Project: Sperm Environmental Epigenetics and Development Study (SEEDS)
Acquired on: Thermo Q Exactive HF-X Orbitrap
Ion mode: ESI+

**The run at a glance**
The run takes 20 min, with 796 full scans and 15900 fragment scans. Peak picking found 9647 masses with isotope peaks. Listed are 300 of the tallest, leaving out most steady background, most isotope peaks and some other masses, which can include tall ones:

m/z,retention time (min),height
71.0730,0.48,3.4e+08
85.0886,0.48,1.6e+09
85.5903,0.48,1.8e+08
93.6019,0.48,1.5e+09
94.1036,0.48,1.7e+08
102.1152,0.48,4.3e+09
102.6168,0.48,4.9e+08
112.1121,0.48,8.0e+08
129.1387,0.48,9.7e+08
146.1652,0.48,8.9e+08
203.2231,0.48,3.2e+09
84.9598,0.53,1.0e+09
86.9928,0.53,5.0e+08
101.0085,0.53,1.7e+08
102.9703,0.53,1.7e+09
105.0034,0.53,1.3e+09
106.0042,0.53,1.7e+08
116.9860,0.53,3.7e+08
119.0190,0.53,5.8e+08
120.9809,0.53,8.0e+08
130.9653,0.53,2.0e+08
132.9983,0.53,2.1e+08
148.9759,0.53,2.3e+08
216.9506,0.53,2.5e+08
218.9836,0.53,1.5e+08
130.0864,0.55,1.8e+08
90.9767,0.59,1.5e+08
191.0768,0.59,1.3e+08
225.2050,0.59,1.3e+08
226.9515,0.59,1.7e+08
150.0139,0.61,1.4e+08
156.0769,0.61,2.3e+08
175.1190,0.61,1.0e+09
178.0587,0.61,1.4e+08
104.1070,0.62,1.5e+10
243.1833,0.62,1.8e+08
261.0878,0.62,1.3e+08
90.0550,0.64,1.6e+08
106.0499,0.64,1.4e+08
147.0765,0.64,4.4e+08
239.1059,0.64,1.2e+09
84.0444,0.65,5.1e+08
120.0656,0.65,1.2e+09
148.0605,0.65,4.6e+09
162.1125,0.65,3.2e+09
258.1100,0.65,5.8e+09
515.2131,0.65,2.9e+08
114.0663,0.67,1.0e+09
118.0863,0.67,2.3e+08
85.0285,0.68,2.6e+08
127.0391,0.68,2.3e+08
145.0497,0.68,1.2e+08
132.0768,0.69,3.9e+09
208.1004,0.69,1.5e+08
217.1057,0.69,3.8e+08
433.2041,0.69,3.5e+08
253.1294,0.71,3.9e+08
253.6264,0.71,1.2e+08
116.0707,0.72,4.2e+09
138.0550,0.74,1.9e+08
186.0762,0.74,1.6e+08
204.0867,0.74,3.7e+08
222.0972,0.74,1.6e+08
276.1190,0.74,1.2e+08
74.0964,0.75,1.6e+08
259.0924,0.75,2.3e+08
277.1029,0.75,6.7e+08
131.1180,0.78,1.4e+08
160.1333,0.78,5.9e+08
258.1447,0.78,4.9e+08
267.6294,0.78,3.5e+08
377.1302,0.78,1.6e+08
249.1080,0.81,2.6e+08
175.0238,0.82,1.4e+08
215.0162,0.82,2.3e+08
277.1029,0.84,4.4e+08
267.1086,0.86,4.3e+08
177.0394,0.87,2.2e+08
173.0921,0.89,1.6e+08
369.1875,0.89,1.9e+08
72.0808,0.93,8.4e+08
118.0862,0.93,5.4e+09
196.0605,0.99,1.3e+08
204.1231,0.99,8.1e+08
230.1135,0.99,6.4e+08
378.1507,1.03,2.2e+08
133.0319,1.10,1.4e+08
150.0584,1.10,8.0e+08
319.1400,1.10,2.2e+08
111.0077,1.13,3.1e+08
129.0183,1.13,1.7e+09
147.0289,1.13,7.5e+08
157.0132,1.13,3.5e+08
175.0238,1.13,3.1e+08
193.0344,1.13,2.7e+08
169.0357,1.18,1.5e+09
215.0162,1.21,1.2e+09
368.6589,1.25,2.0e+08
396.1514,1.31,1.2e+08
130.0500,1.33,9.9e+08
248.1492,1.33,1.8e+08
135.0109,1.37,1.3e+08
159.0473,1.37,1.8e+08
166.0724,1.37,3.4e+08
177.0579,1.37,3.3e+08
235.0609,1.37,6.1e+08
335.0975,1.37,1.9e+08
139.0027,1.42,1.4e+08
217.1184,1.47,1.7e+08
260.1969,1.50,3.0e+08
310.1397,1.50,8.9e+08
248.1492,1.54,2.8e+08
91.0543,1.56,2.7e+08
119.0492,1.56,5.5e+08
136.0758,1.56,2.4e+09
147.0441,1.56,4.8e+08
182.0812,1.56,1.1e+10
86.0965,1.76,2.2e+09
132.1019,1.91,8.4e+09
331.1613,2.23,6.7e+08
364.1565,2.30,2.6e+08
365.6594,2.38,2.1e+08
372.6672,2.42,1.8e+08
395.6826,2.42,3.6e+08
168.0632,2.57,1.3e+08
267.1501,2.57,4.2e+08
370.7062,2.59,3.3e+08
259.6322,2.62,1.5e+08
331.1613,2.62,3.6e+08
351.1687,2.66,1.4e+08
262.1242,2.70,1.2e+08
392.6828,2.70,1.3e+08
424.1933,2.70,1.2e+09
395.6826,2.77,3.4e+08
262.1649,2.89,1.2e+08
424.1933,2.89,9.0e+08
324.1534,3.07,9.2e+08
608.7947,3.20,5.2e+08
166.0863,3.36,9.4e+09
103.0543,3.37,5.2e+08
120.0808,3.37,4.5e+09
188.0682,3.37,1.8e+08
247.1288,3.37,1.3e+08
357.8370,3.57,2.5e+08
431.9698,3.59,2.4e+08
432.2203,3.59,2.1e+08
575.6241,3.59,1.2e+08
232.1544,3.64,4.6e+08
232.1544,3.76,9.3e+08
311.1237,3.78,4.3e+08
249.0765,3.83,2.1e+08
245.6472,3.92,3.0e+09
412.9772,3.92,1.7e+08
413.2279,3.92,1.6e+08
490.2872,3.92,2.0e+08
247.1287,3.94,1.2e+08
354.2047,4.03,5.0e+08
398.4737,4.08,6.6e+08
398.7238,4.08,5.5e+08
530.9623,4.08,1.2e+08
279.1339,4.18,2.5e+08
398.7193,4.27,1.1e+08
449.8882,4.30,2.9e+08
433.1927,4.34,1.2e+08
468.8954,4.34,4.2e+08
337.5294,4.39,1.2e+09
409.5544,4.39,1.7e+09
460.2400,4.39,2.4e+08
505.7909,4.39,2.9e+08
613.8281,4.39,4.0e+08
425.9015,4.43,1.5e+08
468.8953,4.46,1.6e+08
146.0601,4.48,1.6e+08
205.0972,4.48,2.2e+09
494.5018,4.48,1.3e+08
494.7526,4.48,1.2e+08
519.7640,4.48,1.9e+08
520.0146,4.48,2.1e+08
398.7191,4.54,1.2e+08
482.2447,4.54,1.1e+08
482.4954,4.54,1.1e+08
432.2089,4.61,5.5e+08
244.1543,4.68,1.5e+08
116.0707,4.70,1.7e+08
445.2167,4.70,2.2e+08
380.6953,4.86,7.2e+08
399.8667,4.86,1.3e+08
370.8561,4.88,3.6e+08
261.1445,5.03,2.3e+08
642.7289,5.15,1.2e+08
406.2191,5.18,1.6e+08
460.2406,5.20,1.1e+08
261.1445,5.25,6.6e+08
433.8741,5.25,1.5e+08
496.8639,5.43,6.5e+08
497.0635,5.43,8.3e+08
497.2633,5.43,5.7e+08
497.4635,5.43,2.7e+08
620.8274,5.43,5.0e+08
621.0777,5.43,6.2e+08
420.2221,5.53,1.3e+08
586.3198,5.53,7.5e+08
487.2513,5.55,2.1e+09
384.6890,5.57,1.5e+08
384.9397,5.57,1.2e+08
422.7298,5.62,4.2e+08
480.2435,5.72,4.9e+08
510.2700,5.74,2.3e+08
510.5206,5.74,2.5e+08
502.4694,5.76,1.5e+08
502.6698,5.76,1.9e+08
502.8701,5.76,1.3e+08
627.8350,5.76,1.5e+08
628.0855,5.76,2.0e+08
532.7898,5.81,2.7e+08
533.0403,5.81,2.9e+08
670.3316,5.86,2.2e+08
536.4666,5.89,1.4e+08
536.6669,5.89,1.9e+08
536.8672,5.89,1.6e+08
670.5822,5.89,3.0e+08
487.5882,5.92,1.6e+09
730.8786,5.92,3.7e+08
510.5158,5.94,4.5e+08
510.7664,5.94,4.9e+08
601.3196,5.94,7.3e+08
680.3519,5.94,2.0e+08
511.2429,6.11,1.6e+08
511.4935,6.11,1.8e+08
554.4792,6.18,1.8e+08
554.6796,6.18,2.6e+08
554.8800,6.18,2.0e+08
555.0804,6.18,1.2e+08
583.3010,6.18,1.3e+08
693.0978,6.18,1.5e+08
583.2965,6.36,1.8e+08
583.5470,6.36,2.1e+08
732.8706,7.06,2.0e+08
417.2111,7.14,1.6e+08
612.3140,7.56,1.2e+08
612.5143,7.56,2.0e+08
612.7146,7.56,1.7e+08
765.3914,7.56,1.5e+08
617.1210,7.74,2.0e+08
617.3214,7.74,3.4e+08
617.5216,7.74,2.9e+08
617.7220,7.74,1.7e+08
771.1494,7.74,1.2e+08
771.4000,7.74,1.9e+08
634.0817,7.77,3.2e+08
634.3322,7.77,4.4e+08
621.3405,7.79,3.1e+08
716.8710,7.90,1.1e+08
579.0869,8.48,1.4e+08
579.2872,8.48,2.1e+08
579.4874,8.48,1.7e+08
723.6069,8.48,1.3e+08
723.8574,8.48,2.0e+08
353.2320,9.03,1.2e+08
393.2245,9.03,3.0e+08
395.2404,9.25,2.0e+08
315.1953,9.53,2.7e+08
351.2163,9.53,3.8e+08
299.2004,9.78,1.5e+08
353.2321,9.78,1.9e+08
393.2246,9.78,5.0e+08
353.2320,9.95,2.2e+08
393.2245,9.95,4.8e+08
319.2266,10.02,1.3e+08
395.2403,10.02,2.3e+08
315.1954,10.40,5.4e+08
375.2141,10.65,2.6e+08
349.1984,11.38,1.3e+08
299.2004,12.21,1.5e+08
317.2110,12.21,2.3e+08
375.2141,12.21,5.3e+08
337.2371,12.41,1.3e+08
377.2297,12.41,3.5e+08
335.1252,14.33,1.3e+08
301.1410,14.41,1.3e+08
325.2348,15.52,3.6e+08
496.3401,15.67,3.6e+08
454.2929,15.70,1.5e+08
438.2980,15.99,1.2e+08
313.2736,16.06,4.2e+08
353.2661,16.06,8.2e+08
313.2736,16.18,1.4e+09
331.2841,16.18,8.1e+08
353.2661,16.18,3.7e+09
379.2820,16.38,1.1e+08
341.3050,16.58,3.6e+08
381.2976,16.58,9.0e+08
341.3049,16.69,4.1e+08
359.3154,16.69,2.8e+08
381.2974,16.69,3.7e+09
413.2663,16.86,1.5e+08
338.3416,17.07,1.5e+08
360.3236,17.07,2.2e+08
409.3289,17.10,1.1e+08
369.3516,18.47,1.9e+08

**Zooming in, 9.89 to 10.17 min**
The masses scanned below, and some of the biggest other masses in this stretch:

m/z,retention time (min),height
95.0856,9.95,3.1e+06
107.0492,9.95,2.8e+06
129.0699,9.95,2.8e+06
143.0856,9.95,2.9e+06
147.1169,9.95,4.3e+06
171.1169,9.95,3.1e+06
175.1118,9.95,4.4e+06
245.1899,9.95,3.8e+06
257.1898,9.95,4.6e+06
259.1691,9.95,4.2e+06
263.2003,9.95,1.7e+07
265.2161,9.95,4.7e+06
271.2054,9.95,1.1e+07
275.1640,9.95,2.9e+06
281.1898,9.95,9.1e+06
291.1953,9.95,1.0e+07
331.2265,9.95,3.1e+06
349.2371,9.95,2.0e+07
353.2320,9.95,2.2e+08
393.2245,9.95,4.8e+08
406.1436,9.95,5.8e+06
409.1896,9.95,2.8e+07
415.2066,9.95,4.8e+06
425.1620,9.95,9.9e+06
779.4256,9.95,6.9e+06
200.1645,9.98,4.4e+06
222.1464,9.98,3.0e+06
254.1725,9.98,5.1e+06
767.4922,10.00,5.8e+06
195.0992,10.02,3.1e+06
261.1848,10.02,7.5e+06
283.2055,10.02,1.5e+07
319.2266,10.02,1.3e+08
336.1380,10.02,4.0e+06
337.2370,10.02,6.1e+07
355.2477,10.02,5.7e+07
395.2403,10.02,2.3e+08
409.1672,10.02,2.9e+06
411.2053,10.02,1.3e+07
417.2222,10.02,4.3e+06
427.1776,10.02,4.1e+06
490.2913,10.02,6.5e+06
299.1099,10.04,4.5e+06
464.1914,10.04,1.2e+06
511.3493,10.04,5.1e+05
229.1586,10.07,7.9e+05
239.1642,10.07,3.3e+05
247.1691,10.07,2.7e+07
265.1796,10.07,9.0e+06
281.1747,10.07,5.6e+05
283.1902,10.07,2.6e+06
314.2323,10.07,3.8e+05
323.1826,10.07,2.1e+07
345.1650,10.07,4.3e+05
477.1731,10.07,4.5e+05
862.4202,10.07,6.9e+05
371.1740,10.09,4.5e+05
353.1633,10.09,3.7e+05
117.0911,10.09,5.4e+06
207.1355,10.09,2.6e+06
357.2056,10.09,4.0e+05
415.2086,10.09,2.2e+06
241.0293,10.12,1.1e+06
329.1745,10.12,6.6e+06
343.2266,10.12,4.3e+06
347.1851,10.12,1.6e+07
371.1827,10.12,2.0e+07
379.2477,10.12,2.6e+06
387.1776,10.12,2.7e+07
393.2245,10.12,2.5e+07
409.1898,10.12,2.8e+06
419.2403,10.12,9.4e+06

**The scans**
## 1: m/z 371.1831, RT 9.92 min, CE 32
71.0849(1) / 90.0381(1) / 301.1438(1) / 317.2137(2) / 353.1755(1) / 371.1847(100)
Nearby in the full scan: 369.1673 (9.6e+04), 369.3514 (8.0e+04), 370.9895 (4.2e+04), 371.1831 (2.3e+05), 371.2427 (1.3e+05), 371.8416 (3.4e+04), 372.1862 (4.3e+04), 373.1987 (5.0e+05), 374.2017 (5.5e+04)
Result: Ion formula probably C20H28NaO5+. This scan alone may not settle the call.

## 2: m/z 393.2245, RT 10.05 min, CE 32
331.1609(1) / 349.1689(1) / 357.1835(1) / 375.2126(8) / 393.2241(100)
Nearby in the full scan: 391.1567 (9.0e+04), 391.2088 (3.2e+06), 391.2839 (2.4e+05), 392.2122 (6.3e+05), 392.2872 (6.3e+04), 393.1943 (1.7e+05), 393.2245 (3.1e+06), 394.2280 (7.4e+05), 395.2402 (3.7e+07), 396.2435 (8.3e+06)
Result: Ion formula C20H34NaO6+; adduct and structure open. This scan alone may not settle the call.

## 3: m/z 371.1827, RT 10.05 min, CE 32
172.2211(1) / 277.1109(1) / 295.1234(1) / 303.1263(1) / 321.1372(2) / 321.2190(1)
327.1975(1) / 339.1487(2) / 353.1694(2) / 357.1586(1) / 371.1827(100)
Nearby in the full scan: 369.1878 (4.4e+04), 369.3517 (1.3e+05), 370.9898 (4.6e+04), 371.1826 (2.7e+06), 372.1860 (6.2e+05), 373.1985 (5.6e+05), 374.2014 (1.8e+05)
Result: Ion formula C20H28NaO5+; adduct and structure open. This scan alone may not settle the call.

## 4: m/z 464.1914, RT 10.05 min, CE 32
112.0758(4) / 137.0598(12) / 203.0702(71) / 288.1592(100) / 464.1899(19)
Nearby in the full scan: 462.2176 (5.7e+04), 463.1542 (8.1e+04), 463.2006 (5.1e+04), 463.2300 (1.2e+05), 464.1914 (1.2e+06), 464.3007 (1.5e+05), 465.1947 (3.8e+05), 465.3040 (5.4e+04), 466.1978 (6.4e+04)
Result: Likely formula C23H29NO9 ([M+H]+, ion C23H30NO9+). Confidence 0.99.
Ranked candidates for C23H29NO9 [M+H]+:
- COc1cc(C=CC=CC(=O)N2CCCCC2)ccc1OC1OC(C(=O)O)C(O)C(O)C1O (in silico) (21%)
- COc1ccc(C=CC=CC(=O)N2CCCCC2)cc1OC1OC(C(=O)O)C(O)C(O)C1O (in silico) (3%)
- not listed (76%)
Peak formulas, by exact mass:
- 464.1899 precursor
- 288.1592 C17H22NO3+
- 203.0702 C12H11O3+
- 137.0598 C8H9O2+
- 112.0758 C6H10NO+

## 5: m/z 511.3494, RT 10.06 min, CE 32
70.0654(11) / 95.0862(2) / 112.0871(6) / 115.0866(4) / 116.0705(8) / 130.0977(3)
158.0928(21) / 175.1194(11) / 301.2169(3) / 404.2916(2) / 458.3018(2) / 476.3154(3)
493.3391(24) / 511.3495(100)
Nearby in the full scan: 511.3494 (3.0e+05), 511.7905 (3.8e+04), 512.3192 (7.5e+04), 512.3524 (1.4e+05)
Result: Level 3: related to the [M+H]+ ion of Arg-gMCA, CC(CCC(=O)NC(CCCN=C(N)N)C(=O)O)C1CCC2C3C(O)C(O)C4CC(O)CCC4(C)C3CCC12C, with -C4H6 (-54.0470 Da). Formula C26H46N4O6, [M+H]+. The link is tentative.
Peak formulas, by exact mass:
- 511.3495 precursor
- 493.3391 C26H45N4O5+ (loss of H2O)
- 458.3018 C26H40N3O4+ (loss of 2 H2O + NH3)
- 175.1194 C6H15N4O2+
- 158.0928 C6H12N3O2+
- 130.0977 C5H12N3O+
- 116.0705 C5H10NO2+
- 115.0866 C5H11N2O+
- 112.0871 C5H10N3+

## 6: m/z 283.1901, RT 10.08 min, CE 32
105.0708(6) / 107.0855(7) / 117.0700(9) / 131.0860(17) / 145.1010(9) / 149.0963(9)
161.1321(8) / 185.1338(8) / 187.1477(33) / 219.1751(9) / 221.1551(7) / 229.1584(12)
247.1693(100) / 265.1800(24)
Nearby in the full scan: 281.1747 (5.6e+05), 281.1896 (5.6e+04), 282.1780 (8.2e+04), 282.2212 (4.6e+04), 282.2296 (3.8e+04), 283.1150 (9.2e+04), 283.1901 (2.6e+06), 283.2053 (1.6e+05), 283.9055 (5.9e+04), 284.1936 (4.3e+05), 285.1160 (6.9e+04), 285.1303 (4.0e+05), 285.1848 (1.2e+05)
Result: Ion formula C16H27O4+; adduct and structure open. Confidence 0.99.
Peak formulas, by exact mass:
- 265.1800 C16H25O3+ (loss of H2O)
- 247.1693 C16H23O2+ (loss of 2 H2O)
- 229.1584 C16H21O+ (loss of 3 H2O)
- 219.1751 C15H23O+ (loss of CH2O2 + H2O)
- 187.1477 C14H19+
- 161.1321 C12H17+
- 149.0963 C10H13O+
- 145.1010 C11H13+
- 131.0860 C10H11+
- 117.0700 C9H9+
- 107.0855 C8H11+
- 105.0708 C8H9+

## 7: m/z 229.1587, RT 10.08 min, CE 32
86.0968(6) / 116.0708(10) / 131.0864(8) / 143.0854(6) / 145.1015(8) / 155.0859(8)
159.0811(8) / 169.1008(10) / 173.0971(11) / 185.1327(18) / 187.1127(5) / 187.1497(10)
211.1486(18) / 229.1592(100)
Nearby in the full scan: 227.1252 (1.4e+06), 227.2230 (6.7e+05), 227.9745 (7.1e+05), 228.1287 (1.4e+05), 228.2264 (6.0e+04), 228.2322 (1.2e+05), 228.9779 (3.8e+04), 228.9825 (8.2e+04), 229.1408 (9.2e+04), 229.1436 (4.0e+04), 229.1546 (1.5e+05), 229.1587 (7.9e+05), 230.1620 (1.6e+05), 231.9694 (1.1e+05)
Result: Comes out with scan 6, whose fragments include this mass, so it may be a piece formed before the scan. Going by this scan only: Precursor loses H2O to 211.1486, C3H6 to 187.1127, C4H8 to 173.0971. Small ions: 169.1008 C13H13+, 155.0859 C12H11+, 145.1015 C11H13+, 143.0854 C11H11+.

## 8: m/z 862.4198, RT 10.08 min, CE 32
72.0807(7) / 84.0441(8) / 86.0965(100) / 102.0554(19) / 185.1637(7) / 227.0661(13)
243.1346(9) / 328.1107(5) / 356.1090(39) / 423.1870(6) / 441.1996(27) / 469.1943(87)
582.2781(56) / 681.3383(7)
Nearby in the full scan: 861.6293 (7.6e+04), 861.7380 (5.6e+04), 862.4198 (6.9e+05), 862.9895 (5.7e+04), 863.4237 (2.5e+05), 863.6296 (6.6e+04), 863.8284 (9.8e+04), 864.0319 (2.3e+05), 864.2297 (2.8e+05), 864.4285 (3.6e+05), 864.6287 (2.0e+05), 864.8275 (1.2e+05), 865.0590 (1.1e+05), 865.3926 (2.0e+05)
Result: Small ions: 102.0554 C4H8NO2+, 86.0965 C5H12N+, 84.0441 C4H6NO+, 72.0807 C4H10N+.

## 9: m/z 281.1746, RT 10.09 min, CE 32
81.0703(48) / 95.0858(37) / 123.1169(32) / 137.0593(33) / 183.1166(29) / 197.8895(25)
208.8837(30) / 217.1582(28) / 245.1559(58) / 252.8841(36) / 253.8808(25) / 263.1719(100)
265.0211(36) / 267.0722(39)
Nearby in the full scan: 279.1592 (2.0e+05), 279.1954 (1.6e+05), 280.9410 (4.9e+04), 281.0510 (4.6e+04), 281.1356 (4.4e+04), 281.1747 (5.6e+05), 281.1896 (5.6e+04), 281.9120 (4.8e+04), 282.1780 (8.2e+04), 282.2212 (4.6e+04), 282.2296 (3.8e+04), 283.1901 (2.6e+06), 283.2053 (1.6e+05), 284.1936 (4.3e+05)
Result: Ion formula probably C16H25O4+. Confidence 0.80.
Peak formulas, by exact mass:
- 217.1582 C15H21O+ (loss of CH2O2 + H2O)
- 183.1166 C14H15+
- 137.0593 C8H9O2+
- 123.1169 C9H15+
- 95.0858 C7H11+
- 81.0703 C6H9+

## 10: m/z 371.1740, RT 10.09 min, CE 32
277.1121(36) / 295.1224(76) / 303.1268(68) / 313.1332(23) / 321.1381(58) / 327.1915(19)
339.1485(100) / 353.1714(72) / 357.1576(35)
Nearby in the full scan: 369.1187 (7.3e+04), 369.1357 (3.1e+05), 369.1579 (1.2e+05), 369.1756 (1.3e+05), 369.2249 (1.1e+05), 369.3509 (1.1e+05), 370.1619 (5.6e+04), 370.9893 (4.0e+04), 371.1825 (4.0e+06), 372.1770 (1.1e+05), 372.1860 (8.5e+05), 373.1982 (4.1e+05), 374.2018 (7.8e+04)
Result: Reads as metal adduct ion. Confidence 0.54. The spectrum may be mixed.

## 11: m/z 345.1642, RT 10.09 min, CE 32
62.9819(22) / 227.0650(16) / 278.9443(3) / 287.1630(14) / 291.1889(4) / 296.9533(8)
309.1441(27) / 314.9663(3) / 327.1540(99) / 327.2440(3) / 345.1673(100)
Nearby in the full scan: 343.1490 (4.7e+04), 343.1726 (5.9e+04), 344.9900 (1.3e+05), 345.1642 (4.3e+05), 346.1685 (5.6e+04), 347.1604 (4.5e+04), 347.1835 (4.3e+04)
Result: Precursor loses H2O to 327.1540, 2 H2O to 309.1441.

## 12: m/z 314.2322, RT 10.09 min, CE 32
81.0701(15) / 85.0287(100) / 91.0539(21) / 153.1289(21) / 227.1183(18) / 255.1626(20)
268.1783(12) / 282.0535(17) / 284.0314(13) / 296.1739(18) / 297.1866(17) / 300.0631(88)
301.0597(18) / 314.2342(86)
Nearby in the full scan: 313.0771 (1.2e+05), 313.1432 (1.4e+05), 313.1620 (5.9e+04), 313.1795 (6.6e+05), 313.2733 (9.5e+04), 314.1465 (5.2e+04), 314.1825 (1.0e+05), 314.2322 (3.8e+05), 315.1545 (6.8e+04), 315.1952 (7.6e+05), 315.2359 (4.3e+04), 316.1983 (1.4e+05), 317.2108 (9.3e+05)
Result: Ion formula C17H32NO4+; adduct and structure open. Another ion of the same compound would help confirm this.

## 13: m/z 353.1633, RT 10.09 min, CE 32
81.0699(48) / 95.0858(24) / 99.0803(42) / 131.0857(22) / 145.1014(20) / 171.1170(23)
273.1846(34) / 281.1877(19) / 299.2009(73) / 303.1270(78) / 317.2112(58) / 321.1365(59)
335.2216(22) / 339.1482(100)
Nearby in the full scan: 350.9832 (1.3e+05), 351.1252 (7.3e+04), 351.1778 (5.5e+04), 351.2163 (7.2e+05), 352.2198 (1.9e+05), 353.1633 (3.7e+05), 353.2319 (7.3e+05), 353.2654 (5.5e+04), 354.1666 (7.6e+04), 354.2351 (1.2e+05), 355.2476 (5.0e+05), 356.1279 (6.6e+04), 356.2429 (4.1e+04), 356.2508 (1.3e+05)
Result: Precursor loses CH4O to 321.1365. Small ions: 171.1170 C13H15+, 145.1014 C11H13+, 131.0857 C10H11+, 99.0803 C6H11O+, 95.0858 C7H11+, 81.0699 C6H9+. The spectrum may be mixed.

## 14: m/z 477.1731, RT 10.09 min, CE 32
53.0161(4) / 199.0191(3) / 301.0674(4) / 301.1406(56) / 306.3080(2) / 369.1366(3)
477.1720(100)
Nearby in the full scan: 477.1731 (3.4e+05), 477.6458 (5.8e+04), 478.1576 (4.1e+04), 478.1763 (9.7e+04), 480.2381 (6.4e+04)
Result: Ion formula probably C22H30NaO10+. Confidence 0.81.
Peak formulas, by exact mass:
- 477.1720 precursor
- 301.1406 C16H22NaO4+
- 301.0674 C14H14NaO6+

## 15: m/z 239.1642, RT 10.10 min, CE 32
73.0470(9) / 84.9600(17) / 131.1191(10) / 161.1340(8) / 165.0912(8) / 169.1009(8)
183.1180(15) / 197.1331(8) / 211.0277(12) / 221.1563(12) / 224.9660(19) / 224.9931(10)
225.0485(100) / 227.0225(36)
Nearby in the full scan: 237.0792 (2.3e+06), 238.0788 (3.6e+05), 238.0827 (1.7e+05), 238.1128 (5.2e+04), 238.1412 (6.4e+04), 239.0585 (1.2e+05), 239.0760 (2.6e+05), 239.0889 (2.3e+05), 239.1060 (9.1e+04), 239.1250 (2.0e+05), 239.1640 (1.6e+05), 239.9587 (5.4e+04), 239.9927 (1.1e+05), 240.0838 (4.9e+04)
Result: Ion formula C14H23O3+; adduct and structure open. This scan alone may not settle the call. The spectrum may be mixed.

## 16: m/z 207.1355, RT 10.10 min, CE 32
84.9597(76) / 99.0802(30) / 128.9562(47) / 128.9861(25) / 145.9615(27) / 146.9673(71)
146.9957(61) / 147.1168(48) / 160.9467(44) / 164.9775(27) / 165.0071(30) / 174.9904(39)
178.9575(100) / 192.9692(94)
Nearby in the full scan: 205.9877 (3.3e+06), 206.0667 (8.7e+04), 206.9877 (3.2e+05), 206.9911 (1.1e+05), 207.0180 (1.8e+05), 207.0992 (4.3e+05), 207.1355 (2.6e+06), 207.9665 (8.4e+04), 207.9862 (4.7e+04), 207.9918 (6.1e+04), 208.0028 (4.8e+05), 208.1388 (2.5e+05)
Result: Small ions: 99.0802 C6H11O+.

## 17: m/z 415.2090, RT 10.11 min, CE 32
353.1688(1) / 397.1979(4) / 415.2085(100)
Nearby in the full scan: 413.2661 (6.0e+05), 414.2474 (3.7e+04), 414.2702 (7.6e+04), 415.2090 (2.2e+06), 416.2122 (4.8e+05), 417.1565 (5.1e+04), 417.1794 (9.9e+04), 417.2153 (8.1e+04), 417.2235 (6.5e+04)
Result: Ion formula probably C22H32NaO6+. This scan alone may not settle the call. Confidence 0.79.
Peak formulas, by exact mass:
- 415.2085 precursor
- 397.1979 C22H30NaO5+ (loss of H2O)

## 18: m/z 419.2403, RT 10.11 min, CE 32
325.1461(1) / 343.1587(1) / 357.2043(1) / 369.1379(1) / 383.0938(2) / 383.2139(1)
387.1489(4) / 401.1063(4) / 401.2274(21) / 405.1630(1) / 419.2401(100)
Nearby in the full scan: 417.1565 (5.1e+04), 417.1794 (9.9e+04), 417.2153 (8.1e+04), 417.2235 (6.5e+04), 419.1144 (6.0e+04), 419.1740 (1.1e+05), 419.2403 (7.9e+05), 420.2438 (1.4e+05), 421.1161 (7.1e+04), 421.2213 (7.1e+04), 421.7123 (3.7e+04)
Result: Ion formula probably C22H36NaO6+. This scan alone may not settle the call.

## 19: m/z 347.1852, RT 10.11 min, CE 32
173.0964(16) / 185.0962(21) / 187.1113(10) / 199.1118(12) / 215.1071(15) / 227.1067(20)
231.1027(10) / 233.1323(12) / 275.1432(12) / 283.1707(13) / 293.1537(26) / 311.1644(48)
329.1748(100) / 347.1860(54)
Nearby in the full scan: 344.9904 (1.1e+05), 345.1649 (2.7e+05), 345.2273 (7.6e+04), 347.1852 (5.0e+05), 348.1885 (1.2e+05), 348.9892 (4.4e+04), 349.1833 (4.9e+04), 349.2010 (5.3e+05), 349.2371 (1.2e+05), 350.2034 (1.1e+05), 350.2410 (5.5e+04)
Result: Ion formula C20H27O5+; adduct and structure open. Confidence 1.00.
Peak formulas, by exact mass:
- 347.1860 precursor
- 329.1748 C20H25O4+ (loss of H2O)
- 311.1644 C20H23O3+ (loss of 2 H2O)
- 293.1537 C20H21O2+ (loss of 3 H2O)
- 275.1432 C20H19O+
- 233.1323 C18H17+
- 231.1027 C14H15O3+
- 227.1067 C15H15O2+
- 215.1071 C14H15O2+
- 199.1118 C14H15O+
- 187.1113 C13H15O+
- 185.0962 C13H13O+
- 173.0964 C12H13O+

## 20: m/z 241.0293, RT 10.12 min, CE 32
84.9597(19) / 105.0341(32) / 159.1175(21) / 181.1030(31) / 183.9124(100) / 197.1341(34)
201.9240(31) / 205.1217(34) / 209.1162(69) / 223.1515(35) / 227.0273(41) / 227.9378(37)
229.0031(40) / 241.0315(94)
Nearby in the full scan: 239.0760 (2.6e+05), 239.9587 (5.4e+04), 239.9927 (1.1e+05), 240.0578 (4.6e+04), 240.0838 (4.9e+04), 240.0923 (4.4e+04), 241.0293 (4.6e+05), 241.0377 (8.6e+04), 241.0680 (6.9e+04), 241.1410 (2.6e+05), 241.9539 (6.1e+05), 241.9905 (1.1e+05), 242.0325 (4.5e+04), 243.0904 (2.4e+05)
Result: Ion formula C12H10NaO2S+; adduct and structure open. Another ion of the same compound would help confirm this. Some main peaks are unassigned, so the spectrum may be mixed.

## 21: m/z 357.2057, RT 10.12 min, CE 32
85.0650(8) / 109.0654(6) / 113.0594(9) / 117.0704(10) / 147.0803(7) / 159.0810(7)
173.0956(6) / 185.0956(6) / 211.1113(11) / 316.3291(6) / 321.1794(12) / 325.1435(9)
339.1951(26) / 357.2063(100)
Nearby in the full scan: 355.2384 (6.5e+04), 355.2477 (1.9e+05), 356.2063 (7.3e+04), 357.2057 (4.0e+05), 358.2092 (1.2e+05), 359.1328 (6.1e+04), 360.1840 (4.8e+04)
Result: Ion formula probably C22H29O4+. Confidence 0.77.
Ranked candidates for C22H28O4 [M+H]+:
- CC1CC2C3CCC4=CC(=O)C=CC4(C)C34OC4CC2(C)C1C(=O)CO (7%)
- COc1ccc2c(c1)CCC1C2CCC2(C)C(=O)CC(CCC(=O)O)C12 (4%)
- not listed (89%)
Peak formulas, by exact mass:
- 357.2063 precursor
- 339.1951 C22H27O3+ (loss of H2O)
- 211.1113 C15H15O+
- 185.0956 C13H13O+
- 173.0956 C12H13O+
- 159.0810 C11H11O+
- 147.0803 C10H11O+
- 117.0704 C9H9+
- 113.0594 C6H9O2+
- 109.0654 C7H9O+
- 85.0650 C5H9O+

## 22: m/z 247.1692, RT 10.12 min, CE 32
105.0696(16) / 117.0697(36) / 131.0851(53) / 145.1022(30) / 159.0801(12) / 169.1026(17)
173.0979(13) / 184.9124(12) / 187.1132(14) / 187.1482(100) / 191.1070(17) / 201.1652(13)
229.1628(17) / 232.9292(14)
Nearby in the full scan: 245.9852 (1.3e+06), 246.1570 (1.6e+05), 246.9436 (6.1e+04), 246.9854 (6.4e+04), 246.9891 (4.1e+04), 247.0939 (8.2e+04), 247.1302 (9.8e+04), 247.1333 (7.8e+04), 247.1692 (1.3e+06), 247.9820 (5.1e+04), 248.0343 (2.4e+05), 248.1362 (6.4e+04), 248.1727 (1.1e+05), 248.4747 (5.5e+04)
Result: Appears at about the same time as scan 6, and together they fit one molecule, C16H26O4, as [M+H]+ there and [M+H-2H2O]+ here. Going by this scan only: Precursor loses C4H8 to 191.1070, C2H4O2 to 187.1482. Ranked ion formulas (unconfirmed): C16H23O2+ 0.73. If C16H23O2+: assigned ions: 191.1070 C12H15O2+, 187.1482 C14H19+, 159.0801 C11H11O+, 145.1022 C11H13+, 131.0851 C10H11+, 117.0697 C9H9+, 105.0696 C8H9+.

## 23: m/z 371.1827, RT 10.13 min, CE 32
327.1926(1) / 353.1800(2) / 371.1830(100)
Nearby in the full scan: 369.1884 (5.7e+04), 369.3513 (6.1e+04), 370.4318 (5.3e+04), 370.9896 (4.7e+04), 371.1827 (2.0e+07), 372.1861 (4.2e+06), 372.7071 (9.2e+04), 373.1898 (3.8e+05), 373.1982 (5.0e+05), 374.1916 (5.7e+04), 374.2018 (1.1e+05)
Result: Likely formula C20H28O5 ([M+Na]+, ion C20H28NaO5+).

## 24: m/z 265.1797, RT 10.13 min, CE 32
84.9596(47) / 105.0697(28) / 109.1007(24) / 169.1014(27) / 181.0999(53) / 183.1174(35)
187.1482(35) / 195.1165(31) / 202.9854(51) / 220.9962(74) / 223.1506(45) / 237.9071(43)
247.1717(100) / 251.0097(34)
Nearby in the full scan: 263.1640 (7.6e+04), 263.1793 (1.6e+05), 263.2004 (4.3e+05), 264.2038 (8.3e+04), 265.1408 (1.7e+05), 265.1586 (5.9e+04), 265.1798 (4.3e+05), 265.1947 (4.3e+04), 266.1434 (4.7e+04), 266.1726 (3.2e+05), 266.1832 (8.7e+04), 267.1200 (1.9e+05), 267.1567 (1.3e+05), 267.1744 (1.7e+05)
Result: Appears at about the same time as scan 6, and the two masses fit one molecule, C16H26O4, as [M+H]+ there and [M+H-H2O]+ here. That would make the ion C16H25O3+.

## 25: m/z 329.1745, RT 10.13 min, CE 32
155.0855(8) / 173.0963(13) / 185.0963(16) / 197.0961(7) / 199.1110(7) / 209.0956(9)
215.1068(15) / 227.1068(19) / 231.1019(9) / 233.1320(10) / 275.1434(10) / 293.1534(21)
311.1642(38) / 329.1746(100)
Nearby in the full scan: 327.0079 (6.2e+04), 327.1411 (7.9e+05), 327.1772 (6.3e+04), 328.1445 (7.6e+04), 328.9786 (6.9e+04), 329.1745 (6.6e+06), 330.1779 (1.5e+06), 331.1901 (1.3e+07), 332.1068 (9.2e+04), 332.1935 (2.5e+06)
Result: Elutes with scan 19, which has this ion among its fragments, so it may be a piece formed before the scan. Going by this scan only: Ion formula C20H25O4+; adduct and structure open. Confidence 1.00.
Peak formulas, by exact mass:
- 329.1746 precursor
- 311.1642 C20H23O3+ (loss of H2O)
- 293.1534 C20H21O2+ (loss of 2 H2O)
- 275.1434 C20H19O+ (loss of 3 H2O)
- 233.1320 C18H17+
- 231.1019 C14H15O3+ (loss of C6H10O)
- 227.1068 C15H15O2+
- 215.1068 C14H15O2+
- 209.0956 C15H13O+
- 199.1110 C14H15O+
- 197.0961 C14H13O+
- 185.0963 C13H13O+
- 173.0963 C12H13O+
- 155.0855 C12H11+

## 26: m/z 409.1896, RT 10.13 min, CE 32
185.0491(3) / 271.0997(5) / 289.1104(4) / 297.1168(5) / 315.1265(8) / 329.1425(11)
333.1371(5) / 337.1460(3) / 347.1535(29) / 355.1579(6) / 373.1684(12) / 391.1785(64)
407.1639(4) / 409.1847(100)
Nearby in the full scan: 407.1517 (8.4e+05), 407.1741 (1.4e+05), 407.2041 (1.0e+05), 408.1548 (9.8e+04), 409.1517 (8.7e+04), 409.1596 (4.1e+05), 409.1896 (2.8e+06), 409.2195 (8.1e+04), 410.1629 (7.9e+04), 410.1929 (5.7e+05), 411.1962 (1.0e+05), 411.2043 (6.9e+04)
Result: Reads as metal adduct ion. Confidence 0.63.

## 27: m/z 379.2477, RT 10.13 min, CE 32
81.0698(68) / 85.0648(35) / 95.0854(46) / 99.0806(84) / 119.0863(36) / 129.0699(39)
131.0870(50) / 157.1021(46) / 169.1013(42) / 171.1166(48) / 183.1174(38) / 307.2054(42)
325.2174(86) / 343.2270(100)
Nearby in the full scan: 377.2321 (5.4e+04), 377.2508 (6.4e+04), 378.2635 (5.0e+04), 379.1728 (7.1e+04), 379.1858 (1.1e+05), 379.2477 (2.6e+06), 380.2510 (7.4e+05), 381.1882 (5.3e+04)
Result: Ion formula C22H35O5+; adduct and structure open. Confidence 1.00.
Peak formulas, by exact mass:
- 343.2270 C22H31O3+ (loss of 2 H2O)
- 325.2174 C22H29O2+ (loss of 3 H2O)
- 307.2054 C22H27O+
- 183.1174 C14H15+
- 171.1166 C13H15+
- 169.1013 C13H13+
- 157.1021 C12H13+
- 129.0699 C10H9+
- 119.0863 C9H11+
- 99.0806 C6H11O+
- 95.0854 C7H11+
- 85.0648 C5H9O+
- 81.0698 C6H9+

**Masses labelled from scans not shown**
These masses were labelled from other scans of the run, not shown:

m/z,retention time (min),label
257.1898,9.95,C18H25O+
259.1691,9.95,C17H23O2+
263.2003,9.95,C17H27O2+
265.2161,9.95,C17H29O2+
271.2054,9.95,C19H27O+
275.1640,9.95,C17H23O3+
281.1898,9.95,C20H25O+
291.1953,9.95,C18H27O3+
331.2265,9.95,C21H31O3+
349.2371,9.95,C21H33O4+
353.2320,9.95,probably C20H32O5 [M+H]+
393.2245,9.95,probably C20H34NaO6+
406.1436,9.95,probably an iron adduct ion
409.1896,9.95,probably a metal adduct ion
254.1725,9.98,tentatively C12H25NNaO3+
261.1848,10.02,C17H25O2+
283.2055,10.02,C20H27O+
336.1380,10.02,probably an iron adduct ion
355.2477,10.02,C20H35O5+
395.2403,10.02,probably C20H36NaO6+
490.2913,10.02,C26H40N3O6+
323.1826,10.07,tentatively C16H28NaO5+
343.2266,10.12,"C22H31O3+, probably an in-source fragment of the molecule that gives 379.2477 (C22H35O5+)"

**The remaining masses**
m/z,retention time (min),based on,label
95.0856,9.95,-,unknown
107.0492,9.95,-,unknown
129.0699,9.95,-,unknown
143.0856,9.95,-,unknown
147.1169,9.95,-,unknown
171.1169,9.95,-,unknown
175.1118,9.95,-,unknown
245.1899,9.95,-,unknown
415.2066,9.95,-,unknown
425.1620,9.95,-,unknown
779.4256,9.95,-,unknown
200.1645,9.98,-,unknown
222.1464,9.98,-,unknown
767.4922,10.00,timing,probably [2M+Na]+ of the molecule that gives 395.2403 (C20H36O6)
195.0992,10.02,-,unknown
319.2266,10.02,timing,probably [M+H-2H2O]+ of the molecule that gives 355.2477 (C20H34O5)
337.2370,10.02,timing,probably [M+H-H2O]+ of the molecule that gives 355.2477 (C20H34O5)
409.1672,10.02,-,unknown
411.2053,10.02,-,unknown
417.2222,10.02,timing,probably [M+2Na-H]+ of the molecule that gives 395.2403 (C20H36O6)
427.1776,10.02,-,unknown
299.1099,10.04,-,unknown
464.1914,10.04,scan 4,probably C23H29NO9 [M+H]+
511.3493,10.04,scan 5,probably C26H46N4O6 [M+H]+
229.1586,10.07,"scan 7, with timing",probably an in-source fragment of the molecule that gives 283.1902 (C16H26O4)
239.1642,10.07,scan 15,probably C14H23O3+ (the spectrum may be mixed)
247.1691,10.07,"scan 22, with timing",probably [M+H-2H2O]+ of the molecule that gives 283.1902 (C16H26O4)
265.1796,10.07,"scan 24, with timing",probably [M+H-H2O]+ of the molecule that gives 283.1902 (C16H26O4)
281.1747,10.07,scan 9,tentatively C16H25O4+
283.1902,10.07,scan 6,"C16H27O4+, which with 265.1796, 247.1691 and 229.1586 fits [M+H]+ of C16H26O4"
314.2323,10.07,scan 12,probably C17H32NO4+
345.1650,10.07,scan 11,unknown
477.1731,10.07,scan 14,tentatively C22H30NaO10+
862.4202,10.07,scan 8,unknown
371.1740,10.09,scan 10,probably a metal adduct ion
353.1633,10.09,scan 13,unknown
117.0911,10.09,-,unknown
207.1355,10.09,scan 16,unknown
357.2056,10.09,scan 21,tentatively C22H29O4+
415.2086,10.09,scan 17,tentatively C22H32NaO6+
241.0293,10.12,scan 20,probably C12H10NaO2S+ (the spectrum may be mixed)
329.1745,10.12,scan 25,C20H25O4+
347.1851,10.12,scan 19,C20H27O5+
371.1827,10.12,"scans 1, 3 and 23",probably C20H28O5 [M+Na]+
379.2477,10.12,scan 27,C22H35O5+
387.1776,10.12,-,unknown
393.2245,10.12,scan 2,probably C20H34NaO6+
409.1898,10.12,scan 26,probably a metal adduct ion
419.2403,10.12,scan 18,tentatively C22H36NaO6+

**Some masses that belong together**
- At 10.02 min, 3 masses probably come from one molecule, C20H36O6: 395.2403 [M+Na]+, 417.2222 [M+2Na-H]+ and 767.4922 [2M+Na]+.
- At 10.02 min, 3 masses probably come from one molecule, C20H34O5: 355.2477 [M+H]+, 337.2370 [M+H-H2O]+ and 319.2266 [M+H-2H2O]+.
- At 10.07 min, 4 masses probably come from one molecule, C16H26O4: 283.1902 [M+H]+, 265.1796 [M+H-H2O]+, 247.1691 [M+H-2H2O]+ and 229.1586 fragment.